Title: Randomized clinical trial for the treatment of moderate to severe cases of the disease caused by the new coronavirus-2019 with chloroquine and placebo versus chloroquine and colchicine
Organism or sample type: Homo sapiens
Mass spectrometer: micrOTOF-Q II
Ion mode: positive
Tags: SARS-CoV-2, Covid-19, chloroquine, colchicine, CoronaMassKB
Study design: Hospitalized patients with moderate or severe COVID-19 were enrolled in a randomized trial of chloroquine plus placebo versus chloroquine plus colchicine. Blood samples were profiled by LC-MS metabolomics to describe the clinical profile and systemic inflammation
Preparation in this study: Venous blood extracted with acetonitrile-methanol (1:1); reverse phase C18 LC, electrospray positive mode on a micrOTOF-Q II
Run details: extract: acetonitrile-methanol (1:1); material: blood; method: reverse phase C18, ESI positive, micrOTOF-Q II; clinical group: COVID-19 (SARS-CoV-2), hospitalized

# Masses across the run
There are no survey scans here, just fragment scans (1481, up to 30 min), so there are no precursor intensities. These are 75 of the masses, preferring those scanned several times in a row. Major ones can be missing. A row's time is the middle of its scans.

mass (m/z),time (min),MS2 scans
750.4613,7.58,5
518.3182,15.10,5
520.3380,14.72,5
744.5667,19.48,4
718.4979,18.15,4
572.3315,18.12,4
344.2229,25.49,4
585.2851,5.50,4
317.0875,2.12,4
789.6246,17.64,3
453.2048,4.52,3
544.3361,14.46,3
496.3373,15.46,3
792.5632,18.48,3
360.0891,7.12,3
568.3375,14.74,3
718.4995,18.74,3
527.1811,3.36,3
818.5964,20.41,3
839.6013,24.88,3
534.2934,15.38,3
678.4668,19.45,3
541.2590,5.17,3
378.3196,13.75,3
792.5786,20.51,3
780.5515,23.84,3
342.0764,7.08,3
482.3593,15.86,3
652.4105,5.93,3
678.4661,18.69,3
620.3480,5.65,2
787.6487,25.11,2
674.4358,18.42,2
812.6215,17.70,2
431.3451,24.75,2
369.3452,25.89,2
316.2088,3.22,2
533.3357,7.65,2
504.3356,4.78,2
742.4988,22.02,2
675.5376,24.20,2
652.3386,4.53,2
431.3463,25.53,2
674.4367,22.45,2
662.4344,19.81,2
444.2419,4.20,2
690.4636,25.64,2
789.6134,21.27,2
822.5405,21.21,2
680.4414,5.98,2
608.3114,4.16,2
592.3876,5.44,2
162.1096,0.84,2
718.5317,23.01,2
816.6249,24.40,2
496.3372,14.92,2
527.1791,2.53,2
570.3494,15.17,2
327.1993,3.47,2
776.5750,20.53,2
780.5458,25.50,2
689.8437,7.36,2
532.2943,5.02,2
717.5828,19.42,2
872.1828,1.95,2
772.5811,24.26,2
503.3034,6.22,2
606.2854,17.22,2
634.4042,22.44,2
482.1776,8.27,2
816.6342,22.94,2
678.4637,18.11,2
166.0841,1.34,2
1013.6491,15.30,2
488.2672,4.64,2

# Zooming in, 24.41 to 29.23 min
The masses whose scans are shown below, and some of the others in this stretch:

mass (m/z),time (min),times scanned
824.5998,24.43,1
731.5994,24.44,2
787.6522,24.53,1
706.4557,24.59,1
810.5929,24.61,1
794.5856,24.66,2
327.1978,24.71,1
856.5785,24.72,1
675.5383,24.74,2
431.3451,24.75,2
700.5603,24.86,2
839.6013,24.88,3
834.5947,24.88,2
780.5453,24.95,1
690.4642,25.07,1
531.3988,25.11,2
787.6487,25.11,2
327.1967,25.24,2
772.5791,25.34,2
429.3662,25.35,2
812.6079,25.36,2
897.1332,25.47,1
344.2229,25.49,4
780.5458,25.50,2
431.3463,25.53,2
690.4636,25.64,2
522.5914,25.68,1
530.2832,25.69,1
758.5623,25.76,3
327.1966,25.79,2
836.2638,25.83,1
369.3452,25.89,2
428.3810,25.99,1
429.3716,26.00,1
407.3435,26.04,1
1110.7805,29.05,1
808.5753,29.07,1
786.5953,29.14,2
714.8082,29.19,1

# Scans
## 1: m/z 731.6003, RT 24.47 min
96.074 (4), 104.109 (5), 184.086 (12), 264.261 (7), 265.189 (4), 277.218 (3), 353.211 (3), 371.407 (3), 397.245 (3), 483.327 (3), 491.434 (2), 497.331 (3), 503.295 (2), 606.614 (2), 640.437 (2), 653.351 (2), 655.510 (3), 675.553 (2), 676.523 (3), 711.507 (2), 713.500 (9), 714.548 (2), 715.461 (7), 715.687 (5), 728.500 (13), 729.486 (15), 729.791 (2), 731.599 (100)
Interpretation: Best ion formula, uncertain: C41H84N2O6P+. A better scan would help confirm this.

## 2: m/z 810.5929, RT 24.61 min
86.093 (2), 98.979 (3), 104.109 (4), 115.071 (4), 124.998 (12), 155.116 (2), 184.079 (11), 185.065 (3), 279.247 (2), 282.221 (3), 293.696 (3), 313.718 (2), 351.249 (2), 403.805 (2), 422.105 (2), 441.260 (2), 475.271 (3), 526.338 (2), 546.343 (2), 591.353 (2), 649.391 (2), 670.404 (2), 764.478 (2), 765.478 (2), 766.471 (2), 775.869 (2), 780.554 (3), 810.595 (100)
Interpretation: A weak lead: PC 38:4, C46H84NO8P, [M+H]+.

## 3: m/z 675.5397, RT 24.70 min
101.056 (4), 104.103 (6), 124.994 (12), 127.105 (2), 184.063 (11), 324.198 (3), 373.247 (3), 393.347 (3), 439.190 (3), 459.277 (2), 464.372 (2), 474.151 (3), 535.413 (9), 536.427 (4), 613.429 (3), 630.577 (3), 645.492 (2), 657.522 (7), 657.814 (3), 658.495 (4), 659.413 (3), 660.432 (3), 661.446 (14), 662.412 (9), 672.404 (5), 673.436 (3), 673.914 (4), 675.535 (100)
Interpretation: Best ion formula, uncertain: C37H76N2O6P+. A better scan would help confirm this.

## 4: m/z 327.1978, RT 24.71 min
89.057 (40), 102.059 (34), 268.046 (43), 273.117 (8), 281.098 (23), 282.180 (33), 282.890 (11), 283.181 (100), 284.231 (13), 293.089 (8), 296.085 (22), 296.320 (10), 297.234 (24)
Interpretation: Best ion formula, uncertain: C14H31O8+. A better scan would help confirm this. Much of the strong signal is not assigned to this ion.

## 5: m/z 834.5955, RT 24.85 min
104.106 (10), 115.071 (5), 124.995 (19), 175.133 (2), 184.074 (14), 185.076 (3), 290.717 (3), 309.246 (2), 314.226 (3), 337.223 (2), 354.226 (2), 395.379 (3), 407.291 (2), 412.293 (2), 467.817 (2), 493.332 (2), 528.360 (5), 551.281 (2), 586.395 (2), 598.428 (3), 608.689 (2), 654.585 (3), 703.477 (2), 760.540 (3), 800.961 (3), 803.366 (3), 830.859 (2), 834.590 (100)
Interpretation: phosphatidylcholine; PC 40:6; C48H84NO8P; [M+H]+. Sum composition; the individual chains are not resolved.

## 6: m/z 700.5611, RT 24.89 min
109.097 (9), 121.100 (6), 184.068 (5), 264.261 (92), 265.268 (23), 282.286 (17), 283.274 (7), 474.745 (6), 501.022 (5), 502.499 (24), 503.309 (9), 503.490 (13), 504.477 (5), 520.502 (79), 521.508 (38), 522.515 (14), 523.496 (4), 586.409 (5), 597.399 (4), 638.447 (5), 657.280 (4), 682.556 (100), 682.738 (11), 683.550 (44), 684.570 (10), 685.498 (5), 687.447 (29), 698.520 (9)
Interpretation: Losses from the precursor: H2O to 682.556, C6H12O6 to 520.502. Formula: undetermined. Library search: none.

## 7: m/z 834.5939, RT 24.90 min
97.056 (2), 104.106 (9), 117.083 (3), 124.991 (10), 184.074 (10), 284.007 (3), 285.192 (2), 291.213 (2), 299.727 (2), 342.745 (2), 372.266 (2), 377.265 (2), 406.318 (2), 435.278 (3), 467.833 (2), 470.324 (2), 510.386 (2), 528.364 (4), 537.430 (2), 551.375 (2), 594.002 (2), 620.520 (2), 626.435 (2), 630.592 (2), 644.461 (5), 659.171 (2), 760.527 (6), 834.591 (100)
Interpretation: Fragments are those of a phosphatidylcholine. Mass fits PC 40:6, C48H84NO8P, as [M+H]+. Sum composition; the individual chains are not resolved.

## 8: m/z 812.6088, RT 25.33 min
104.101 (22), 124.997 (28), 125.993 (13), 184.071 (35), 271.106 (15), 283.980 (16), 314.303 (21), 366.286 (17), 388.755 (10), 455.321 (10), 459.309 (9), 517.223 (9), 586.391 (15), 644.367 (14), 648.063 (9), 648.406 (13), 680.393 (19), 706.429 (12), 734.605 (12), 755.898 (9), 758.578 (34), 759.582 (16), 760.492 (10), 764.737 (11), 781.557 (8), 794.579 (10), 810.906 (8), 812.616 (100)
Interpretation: Level 3: PC 38:3 | C46H86NO8P | [M+H]+. Only the total of carbons and double bonds is known.

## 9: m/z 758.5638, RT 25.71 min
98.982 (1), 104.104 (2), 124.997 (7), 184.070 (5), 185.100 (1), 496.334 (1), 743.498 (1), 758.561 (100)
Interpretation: [M+H]+ of PC 34:2, C42H80NO8P (rule-based lipid annotation). Only the total of carbons and double bonds is known.

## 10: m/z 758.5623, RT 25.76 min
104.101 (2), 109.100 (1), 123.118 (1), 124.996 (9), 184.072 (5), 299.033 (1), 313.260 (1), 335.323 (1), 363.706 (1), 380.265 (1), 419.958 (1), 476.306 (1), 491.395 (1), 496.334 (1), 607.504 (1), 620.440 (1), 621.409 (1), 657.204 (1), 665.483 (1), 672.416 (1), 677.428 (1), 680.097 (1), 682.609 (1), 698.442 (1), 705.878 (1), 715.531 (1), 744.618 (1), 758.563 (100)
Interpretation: phosphatidylcholine; PC 34:2; C42H80NO8P; [M+H]+. Sum composition; the individual chains are not resolved.

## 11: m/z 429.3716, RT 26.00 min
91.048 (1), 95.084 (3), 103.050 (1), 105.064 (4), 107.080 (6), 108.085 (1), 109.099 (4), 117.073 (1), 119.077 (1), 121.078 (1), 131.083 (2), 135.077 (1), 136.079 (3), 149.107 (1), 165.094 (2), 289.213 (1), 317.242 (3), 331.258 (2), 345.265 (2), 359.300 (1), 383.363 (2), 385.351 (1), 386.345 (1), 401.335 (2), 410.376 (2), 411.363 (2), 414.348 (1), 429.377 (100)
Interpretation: Losses from the precursor: H2O to 411.363. Small ions: 107.080 C3H11N2O2+. Formula: undetermined. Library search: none.

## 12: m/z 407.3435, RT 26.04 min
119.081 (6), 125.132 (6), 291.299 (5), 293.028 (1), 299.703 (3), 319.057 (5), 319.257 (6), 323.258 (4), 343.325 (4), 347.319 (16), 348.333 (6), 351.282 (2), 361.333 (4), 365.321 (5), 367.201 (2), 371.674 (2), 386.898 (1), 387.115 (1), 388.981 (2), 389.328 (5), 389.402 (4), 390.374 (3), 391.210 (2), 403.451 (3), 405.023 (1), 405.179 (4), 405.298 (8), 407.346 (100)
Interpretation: Losses from the precursor: C4H8 to 351.282, CH2O2 + H2O to 343.325. Small ions: 125.132 C9H17+. Formula: undetermined. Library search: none.

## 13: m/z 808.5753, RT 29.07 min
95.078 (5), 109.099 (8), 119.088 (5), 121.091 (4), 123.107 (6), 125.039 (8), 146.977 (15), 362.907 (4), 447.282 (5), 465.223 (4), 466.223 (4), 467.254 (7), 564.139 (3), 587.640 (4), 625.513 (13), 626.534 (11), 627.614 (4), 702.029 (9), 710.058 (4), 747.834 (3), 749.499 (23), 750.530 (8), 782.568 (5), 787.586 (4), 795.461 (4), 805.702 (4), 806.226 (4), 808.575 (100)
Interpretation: Losses from the precursor: C3H9N to 749.499. Best ion formula, uncertain: C44H84NNaO8P+. Another ion of the same compound would help confirm this.

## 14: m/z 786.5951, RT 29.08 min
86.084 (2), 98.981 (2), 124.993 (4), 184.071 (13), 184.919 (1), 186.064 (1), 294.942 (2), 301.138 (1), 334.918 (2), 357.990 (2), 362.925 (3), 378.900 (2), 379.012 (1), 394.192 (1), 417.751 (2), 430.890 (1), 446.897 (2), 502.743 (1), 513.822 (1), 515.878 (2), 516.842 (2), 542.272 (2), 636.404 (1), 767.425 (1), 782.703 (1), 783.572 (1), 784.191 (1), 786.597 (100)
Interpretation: Lipid: PC 36:2 (C44H84NO8P, [M+H]+).

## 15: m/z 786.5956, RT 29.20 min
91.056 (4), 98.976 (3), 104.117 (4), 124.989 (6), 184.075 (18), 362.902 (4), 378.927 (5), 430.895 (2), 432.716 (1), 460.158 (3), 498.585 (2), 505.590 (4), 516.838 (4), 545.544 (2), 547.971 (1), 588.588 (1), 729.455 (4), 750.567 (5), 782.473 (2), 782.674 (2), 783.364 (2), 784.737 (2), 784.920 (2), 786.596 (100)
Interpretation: phosphatidylcholine; PC 36:2; C44H84NO8P; [M+H]+. Sum composition; the individual chains are not resolved.

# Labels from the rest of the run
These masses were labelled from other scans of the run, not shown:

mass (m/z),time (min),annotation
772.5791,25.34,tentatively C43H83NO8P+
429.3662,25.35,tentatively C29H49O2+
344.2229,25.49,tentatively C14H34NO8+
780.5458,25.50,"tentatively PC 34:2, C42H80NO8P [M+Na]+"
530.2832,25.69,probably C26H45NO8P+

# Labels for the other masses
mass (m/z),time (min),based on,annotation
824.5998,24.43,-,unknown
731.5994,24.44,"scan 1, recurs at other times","tentatively C41H84N2O6P+ (perhaps background, or a peak's tail)"
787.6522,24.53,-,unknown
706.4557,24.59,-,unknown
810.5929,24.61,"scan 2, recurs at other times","tentatively PC 38:4, C46H84NO8P [M+H]+ (perhaps background, or a peak's tail)"
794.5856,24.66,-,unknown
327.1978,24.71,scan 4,tentatively C14H31O8+ (the spectrum may be mixed)
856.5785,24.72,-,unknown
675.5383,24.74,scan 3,tentatively C37H76N2O6P+
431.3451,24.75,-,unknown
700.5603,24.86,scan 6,unknown
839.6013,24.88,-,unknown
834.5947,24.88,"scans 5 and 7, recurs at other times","PC 40:6, C48H84NO8P [M+H]+ (perhaps background, or a peak's tail)"
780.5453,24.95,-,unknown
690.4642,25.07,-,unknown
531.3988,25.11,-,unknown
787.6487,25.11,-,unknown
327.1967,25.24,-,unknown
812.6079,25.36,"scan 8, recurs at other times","PC 38:3, C46H86NO8P [M+H]+ (perhaps background, or a peak's tail)"
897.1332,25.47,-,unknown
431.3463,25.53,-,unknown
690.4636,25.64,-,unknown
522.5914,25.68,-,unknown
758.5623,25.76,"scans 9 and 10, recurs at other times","PC 34:2, C42H80NO8P [M+H]+ (perhaps background, or a peak's tail)"
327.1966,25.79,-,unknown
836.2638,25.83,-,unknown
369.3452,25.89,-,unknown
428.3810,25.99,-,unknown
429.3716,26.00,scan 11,unknown
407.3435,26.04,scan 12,unknown
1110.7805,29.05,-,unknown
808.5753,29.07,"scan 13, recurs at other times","tentatively C44H84NNaO8P+ (perhaps background, or a peak's tail)"
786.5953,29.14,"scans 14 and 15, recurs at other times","PC 36:2, C44H84NO8P [M+H]+ (perhaps background, or a peak's tail)"
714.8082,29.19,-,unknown